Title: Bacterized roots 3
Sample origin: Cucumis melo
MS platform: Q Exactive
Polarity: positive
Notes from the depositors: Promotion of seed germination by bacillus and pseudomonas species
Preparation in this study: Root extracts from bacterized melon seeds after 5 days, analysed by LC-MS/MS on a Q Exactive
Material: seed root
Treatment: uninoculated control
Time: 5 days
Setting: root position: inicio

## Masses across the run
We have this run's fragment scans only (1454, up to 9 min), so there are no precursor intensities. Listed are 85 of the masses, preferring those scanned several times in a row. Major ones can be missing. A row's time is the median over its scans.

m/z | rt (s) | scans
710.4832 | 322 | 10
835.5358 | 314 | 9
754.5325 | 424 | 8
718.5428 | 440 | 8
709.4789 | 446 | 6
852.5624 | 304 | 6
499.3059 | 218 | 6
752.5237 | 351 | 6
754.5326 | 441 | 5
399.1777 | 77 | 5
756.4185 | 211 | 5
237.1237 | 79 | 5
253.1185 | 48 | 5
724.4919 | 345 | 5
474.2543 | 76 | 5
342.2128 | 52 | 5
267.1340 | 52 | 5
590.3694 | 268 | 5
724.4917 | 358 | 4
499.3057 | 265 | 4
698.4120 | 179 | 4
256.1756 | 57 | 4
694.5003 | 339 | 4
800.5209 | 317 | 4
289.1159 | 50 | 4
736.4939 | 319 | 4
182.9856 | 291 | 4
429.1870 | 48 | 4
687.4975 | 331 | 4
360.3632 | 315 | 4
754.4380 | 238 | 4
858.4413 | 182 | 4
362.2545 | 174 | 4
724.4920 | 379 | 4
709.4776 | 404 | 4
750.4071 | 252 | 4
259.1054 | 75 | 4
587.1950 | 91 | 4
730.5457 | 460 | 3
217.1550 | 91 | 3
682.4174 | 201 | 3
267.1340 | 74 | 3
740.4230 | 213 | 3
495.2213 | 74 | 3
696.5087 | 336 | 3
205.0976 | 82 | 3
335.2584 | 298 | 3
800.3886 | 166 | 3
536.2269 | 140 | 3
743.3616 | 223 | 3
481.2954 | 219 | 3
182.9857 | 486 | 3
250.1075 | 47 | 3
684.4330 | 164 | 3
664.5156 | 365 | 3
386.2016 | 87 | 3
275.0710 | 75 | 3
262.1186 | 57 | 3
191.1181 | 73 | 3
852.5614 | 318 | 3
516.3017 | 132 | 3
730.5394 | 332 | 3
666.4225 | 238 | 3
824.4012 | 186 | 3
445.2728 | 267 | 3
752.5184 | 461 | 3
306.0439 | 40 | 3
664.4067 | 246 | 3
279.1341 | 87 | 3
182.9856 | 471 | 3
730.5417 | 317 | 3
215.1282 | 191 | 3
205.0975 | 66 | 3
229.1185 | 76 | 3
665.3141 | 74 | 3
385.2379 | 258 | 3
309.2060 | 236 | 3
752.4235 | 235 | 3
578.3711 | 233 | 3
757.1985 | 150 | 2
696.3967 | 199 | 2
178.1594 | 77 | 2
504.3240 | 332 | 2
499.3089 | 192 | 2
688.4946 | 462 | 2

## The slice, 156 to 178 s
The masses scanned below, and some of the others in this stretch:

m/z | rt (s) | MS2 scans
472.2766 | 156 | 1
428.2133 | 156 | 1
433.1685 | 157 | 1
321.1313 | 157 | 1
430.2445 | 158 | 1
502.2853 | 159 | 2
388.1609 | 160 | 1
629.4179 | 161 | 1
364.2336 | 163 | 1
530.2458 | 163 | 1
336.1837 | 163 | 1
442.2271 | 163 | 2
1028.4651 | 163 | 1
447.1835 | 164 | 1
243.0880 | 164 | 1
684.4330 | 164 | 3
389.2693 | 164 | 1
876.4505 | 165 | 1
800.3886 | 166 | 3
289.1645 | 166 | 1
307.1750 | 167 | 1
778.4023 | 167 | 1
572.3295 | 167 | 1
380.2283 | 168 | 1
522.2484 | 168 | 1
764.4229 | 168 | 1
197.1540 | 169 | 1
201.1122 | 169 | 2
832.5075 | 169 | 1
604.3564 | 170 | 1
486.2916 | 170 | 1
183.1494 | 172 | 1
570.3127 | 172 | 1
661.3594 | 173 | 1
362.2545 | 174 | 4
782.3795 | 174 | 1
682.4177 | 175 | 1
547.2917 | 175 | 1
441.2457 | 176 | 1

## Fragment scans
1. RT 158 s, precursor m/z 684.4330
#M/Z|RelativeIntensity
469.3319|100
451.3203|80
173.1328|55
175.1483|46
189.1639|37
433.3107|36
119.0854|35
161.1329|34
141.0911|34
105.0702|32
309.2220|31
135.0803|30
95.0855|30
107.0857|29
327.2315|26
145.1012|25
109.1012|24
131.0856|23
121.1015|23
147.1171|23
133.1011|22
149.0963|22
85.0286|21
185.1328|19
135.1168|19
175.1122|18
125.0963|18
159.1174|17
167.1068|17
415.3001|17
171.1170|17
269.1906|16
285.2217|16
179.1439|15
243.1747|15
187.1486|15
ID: C36H62NO11+; most likely C36H58O11 as [M+NH4]+. No structure assigned. (p = 0.93).
Peak formulas, by exact mass:
85.0286: C4H5O2+
95.0855: C7H11+
105.0702: C8H9+
107.0857: C8H11+
109.1012: C8H13+
119.0854: C9H11+
121.1015: C9H13+
125.0963: C8H13O+
131.0856: C10H11+
133.1011: C10H13+
135.0803: C9H11O+
135.1168: C10H15+
141.0911: C8H13O2+
145.1012: C11H13+
147.1171: C11H15+
149.0963: C10H13O+
159.1174: C12H15+
161.1329: C12H17+
167.1068: C10H15O2+
171.1170: C13H15+
173.1328: C13H17+
175.1122: C12H15O+
175.1483: C13H19+
179.1439: C12H19O+
185.1328: C14H17+
187.1486: C14H19+
189.1639: C14H21+
243.1747: C17H23O+
269.1906: C19H25O+
285.2217: C20H29O+
309.2220: C22H29O+
327.2315: C22H31O2+

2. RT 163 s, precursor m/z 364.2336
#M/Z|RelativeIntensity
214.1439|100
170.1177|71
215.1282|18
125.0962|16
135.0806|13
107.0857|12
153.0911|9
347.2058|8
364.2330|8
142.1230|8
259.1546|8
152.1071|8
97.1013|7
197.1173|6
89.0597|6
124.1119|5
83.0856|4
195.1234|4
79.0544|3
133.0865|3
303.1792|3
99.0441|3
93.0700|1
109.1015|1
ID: The ion is C17H34NO7+. (p = 1.00).
Peak formulas, by exact mass:
83.0856: C6H11+
89.0597: C4H9O2+
97.1013: C7H13+
107.0857: C8H11+
124.1119: C8H14N+
125.0962: C8H13O+
135.0806: C9H11O+
142.1230: C8H16NO+
152.1071: C9H14NO+
153.0911: C9H13O2+
170.1177: C9H16NO2+
195.1234: C8H19O5+
197.1173: C11H17O3+
214.1439: C11H20NO3+
215.1282: C11H19O4+
259.1546: C13H23O5+
347.2058: C17H31O7+
364.2330: C17H34NO7+ (precursor)

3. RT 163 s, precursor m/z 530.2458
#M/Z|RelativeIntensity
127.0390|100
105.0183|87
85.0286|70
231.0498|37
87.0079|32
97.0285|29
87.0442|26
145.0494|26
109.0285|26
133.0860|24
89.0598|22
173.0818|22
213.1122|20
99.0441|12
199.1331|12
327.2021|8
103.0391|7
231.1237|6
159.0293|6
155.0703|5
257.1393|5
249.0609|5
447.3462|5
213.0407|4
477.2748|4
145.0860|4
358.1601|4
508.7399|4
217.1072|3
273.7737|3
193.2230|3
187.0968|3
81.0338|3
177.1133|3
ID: C21H40NO14+; most likely C21H36O14 as [M+NH4]+. No structure assigned. (p = 0.92).
Peak formulas, by exact mass:
85.0286: C4H5O2+
87.0079: C3H3O3+
87.0442: C4H7O2+
89.0598: C4H9O2+
97.0285: C5H5O2+
99.0441: C5H7O2+
103.0391: C4H7O3+
105.0183: C3H5O4+
109.0285: C6H5O2+
127.0390: C6H7O3+
133.0860: C6H13O3+
145.0494: C6H9O4+
155.0703: C8H11O3+
159.0293: C6H7O5+
173.0818: C8H13O4+
199.1331: C11H19O3+
213.1122: C11H17O4+
231.0498: C9H11O7+
231.1237: C11H19O5+
249.0609: C9H13O8+
257.1393: C13H21O5+
327.2021: C14H31O8+

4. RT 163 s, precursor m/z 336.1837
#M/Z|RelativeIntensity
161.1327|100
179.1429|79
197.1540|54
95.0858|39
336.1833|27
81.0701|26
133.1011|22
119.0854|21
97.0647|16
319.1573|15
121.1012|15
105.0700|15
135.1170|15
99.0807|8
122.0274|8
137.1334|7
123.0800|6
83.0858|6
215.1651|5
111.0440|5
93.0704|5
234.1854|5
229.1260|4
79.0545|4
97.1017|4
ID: The ion is C15H30NO5S+. (p = 0.99).
Peak formulas, by exact mass:
79.0545: C6H7+
81.0701: C6H9+
83.0858: C6H11+
93.0704: C7H9+
95.0858: C7H11+
97.0647: C6H9O+
97.1017: C7H13+
99.0807: C6H11O+
105.0700: C8H9+
111.0440: C6H7O2+
119.0854: C9H11+
121.1012: C9H13+
122.0274: C3H8NO2S+
123.0800: C8H11O+
133.1011: C10H13+
135.1170: C10H15+
137.1334: C10H17+
161.1327: C12H17+
179.1429: C12H19O+
197.1540: C12H21O2+
215.1651: C12H23O3+
229.1260: C12H21O2S+
234.1854: C15H24NO+
319.1573: C15H27O5S+
336.1833: C15H30NO5S+ (precursor)

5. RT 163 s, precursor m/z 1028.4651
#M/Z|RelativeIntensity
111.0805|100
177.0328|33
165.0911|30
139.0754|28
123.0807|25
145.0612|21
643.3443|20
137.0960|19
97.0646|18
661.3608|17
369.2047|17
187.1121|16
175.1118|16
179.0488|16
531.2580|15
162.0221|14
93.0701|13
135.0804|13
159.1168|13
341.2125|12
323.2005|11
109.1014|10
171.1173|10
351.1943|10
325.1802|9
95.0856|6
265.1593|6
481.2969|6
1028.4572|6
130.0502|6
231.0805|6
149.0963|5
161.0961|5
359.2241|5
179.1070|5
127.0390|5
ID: Low-mass fragments fit 171.1173 C13H15+, 159.1168 C12H15+, 149.0963 C10H13O+, 145.0612 C5H9N2O3+, 137.0960 C9H13O+, 135.0804 C9H11O+, 130.0502 C5H8NO3+, 123.0807 C8H11O+, 111.0805 C7H11O+, 109.1014 C8H13+, 97.0646 C6H9O+, 95.0856 C7H11+, 93.0701 C7H9+.

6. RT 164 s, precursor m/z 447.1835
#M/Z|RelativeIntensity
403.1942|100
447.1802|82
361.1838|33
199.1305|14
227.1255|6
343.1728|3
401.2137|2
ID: Losses from the precursor: CO2 to 403.1942, C3H2O3 to 361.1838. Formula candidates: C18H32NaO11+ 0.45.

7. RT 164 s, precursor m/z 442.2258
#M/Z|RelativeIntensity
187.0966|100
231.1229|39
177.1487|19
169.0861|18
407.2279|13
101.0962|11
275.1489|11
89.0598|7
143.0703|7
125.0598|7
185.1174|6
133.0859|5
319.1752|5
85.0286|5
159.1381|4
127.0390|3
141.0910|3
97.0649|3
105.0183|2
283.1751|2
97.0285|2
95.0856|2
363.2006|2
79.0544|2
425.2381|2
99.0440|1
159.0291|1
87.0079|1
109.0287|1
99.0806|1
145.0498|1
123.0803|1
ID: Low-mass fragments fit 143.0703 C7H11O3+, 133.0859 C6H13O3+, 125.0598 C7H9O2+, 101.0962 C6H13O+, 89.0598 C4H9O2+. Formula candidates: C22H36NO6S+ 0.35.

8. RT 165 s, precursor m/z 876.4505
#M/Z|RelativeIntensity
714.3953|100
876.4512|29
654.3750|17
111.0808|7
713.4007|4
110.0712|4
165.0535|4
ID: Losses from the precursor: C6H10O5 to 714.3953. Low-mass fragments fit 111.0808 C7H11O+.

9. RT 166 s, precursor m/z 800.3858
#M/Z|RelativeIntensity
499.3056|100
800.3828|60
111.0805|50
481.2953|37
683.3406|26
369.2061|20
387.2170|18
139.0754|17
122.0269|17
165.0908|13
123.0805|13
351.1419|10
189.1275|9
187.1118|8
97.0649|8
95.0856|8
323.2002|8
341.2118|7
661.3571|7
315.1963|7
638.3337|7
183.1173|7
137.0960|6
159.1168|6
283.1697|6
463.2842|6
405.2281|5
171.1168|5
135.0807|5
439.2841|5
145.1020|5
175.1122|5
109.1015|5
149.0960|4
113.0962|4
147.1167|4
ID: Low-mass fragments fit 171.1168 C13H15+, 159.1168 C12H15+, 137.0960 C9H13O+, 123.0805 C8H11O+, 111.0805 C7H11O+, 97.0649 C6H9O+, 95.0856 C7H11+.

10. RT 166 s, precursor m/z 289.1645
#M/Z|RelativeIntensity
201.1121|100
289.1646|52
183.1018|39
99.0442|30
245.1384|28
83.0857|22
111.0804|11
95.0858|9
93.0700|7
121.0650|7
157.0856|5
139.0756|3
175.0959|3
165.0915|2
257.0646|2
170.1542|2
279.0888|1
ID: C14H25O6+; most likely C14H24O6 as [M+H]+. No structure assigned. (p = 0.96).
Chance of each structure for C14H24O6 [M+H]+:
O=C1CCCCCCC(=O)OCCOCCOCCO1 (in silico), p=0.16
other, p=0.84
Peak formulas, by exact mass:
83.0857: C6H11+
93.0700: C7H9+
95.0858: C7H11+
99.0442: C5H7O2+
111.0804: C7H11O+
121.0650: C8H9O+
157.0856: C8H13O3+
183.1018: C10H15O3+
201.1121: C10H17O4+
245.1384: C12H21O5+
289.1646: C14H25O6+ (precursor)

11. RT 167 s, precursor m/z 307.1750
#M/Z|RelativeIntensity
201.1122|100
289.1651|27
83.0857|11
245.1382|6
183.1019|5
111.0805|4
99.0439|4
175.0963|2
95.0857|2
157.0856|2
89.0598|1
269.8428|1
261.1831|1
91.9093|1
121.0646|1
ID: C14H27O7+; most likely C14H26O7 as [M+H]+. No structure assigned. (p = 1.00).
Chance of each structure for C14H26O7 [M+H]+:
O=C(O)CCCCCCC(=O)OCCOCCOCCO (in silico), p=0.20
other, p=0.80
Peak formulas, by exact mass:
83.0857: C6H11+
111.0805: C7H11O+
201.1122: C10H17O4+
245.1382: C12H21O5+
289.1651: C14H25O6+

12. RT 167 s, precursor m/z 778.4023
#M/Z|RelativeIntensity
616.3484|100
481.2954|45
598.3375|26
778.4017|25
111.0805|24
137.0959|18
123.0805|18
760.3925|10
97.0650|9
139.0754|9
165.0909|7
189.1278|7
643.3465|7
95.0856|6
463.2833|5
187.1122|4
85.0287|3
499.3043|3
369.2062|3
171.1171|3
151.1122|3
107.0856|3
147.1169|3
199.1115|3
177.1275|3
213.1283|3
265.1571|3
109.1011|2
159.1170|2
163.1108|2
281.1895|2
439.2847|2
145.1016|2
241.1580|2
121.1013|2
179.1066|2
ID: Best ion formula, uncertain: C40H60NO14+. (p = 0.58).
Peak formulas, by exact mass:
95.0856: C7H11+
97.0650: C6H9O+
111.0805: C7H11O+
123.0805: C8H11O+
137.0959: C9H13O+
139.0754: C8H11O2+
165.0909: C10H13O2+
189.1278: C13H17O+
463.2833: C30H39O4+
481.2954: C30H41O5+
598.3375: C34H48NO8+
616.3484: C34H50NO9+
643.3465: C36H51O10+
760.3925: C40H58NO13+
778.4017: C40H60NO14+ (precursor)

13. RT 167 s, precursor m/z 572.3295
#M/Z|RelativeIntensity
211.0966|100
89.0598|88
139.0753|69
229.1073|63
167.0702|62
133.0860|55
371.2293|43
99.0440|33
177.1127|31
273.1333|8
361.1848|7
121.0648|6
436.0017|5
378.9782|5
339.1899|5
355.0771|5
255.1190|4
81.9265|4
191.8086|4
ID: Formula candidates: C25H50NO13+ 0.68. If right, neutral C25H46O13, [M+NH4]+. Assuming C25H50NO13+: peaks explained: 371.2293 C16H35O9+, 273.1333 C13H21O6+, 229.1073 C11H17O5+, 211.0966 C11H15O4+, 177.1127 C8H17O4+, 167.0702 C9H11O3+, 139.0753 C8H11O2+, 133.0860 C6H13O3+, 121.0648 C8H9O+, 99.0440 C5H7O2+, 89.0598 C4H9O2+.

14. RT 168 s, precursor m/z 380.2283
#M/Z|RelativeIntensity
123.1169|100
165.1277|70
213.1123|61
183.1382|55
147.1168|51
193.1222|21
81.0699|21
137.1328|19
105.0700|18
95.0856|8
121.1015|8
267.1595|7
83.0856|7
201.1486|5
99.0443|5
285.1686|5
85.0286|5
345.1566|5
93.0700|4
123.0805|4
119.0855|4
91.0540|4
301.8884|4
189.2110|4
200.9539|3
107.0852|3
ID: C17H34NO8+; most likely C17H30O8 as [M+NH4]+. No structure assigned. (p = 0.96). Likely class: Fatty Acyls.
Chance of each structure for C17H30O8 [M+NH4]+:
CC(CCCCCC1CCC(=O)O1)OC1OC(CO)C(O)C(O)C1O (in silico), p=0.06
CCC(CCCC1CC1CC(=O)O)OC1OC(CO)C(O)C(O)C1O, p=0.04
other, p=0.90
Peak formulas, by exact mass:
81.0699: C6H9+
83.0856: C6H11+
85.0286: C4H5O2+
93.0700: C7H9+
95.0856: C7H11+
99.0443: C5H7O2+
105.0700: C8H9+
119.0855: C9H11+
121.1015: C9H13+
123.0805: C8H11O+
123.1169: C9H15+
137.1328: C10H17+
147.1168: C11H15+
165.1277: C11H17O+
183.1382: C11H19O2+
193.1222: C12H17O2+
201.1486: C11H21O3+
267.1595: C15H23O4+

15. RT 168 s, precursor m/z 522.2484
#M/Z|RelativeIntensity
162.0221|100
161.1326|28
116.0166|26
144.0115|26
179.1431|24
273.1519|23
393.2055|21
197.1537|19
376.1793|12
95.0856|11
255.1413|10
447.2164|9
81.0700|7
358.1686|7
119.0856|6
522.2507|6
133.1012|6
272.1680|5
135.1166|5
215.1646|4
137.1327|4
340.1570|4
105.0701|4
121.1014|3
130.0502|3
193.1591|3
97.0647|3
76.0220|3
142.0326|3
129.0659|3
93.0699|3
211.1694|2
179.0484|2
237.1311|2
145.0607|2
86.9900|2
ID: C22H40N3O9S+; most likely C22H39N3O9S as [M+H]+. No structure assigned. (p = 0.99). Likely class: Carboxylic acids and derivatives.
Chance of each structure for C22H39N3O9S [M+H]+:
NC(CCC(=O)NC(CSC(CCCCCCCCCO)CC(=O)O)C(=O)NCC(=O)O)C(=O)O (in silico), p=0.17
other, p=0.83
Peak formulas, by exact mass:
81.0700: C6H9+
95.0856: C7H11+
116.0166: C4H6NOS+
119.0856: C9H11+
133.1012: C10H13+
135.1166: C10H15+
137.1327: C10H17+
144.0115: C5H6NO2S+
161.1326: C12H17+
162.0221: C5H8NO3S+
179.1431: C12H19O+
197.1537: C12H21O2+
215.1646: C12H23O3+
255.1413: C14H23O2S+
272.1680: C14H26NO2S+
273.1519: C14H25O3S+
340.1570: C17H26NO4S+
358.1686: C17H28NO5S+
376.1793: C17H30NO6S+
393.2055: C17H33N2O6S+
447.2164: C20H35N2O7S+
522.2507: C22H40N3O9S+ (precursor)

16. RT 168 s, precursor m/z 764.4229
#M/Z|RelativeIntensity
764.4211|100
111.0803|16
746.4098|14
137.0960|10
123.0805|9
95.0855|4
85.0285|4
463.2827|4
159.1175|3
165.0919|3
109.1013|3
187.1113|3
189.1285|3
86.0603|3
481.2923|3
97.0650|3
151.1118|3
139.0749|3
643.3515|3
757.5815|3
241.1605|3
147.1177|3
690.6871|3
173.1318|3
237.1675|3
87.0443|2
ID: Losses from the precursor: H2O to 746.4098. Low-mass fragments fit 159.1175 C12H15+, 151.1118 C10H15O+, 137.0960 C9H13O+, 123.0805 C8H11O+, 111.0803 C7H11O+, 109.1013 C8H13+, 97.0650 C6H9O+, 95.0855 C7H11+, 87.0443 C4H7O2+, 86.0603 C4H8NO+, 85.0285 C4H5O2+.

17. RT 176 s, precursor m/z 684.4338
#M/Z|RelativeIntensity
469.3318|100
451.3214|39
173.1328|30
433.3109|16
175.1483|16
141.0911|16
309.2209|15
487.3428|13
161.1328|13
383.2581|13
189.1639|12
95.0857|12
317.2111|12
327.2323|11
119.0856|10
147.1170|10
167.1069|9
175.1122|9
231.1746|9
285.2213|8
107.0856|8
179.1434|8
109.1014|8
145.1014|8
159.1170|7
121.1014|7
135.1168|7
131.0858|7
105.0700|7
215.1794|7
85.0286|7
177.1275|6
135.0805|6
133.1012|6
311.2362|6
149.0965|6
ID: C36H62NO11+; most likely C36H58O11 as [M+NH4]+. No structure assigned. Some main peaks are unassigned, so the spectrum may be mixed.

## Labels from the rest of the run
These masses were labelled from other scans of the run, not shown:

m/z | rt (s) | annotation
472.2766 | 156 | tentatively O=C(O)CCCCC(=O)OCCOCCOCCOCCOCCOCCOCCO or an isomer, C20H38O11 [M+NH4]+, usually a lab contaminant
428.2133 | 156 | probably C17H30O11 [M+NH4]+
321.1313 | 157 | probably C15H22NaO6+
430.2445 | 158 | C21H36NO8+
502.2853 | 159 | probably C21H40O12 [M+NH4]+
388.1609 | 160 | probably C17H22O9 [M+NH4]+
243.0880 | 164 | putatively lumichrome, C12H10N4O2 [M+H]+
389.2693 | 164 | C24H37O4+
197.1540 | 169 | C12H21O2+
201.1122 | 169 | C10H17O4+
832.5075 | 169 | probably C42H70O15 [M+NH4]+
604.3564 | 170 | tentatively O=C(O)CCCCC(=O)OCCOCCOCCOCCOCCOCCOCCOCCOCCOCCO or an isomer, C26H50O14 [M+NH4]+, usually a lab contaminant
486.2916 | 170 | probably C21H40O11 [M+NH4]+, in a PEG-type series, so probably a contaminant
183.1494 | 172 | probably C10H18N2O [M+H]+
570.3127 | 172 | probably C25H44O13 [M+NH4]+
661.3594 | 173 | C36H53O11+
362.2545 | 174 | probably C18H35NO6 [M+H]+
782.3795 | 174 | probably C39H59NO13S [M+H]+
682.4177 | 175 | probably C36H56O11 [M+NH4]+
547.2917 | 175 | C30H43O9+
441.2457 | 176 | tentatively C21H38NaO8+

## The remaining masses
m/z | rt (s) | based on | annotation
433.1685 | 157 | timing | probably [M+Na]+ of the molecule that gives 428.2133 (C17H30O11)
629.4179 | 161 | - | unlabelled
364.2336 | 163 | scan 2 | C17H34NO7+
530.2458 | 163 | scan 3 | probably C21H36O14 [M+NH4]+
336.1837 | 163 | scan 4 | C15H30NO5S+
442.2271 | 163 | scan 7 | unlabelled
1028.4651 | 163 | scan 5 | unlabelled
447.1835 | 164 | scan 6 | unlabelled
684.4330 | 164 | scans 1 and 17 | probably C36H58O11 [M+NH4]+
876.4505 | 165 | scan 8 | unlabelled
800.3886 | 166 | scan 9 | unlabelled
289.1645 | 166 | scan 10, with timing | probably [M+H-H2O]+ of the molecule that gives 307.1750 (C14H26O7)
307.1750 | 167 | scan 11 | probably C14H26O7 [M+H]+
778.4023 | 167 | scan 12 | tentatively C40H60NO14+
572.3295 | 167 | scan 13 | unlabelled
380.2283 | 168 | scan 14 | probably C17H30O8 [M+NH4]+
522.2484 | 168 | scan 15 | probably C22H39N3O9S [M+H]+
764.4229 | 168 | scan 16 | unlabelled

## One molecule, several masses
- At 156 s, 2 masses probably come from one molecule, C17H30O11: 428.2133 [M+NH4]+ and 433.1685 [M+Na]+.
- At 167 s, 2 masses probably come from one molecule, C14H26O7: 307.1750 [M+H]+ and 289.1645 [M+H-H2O]+.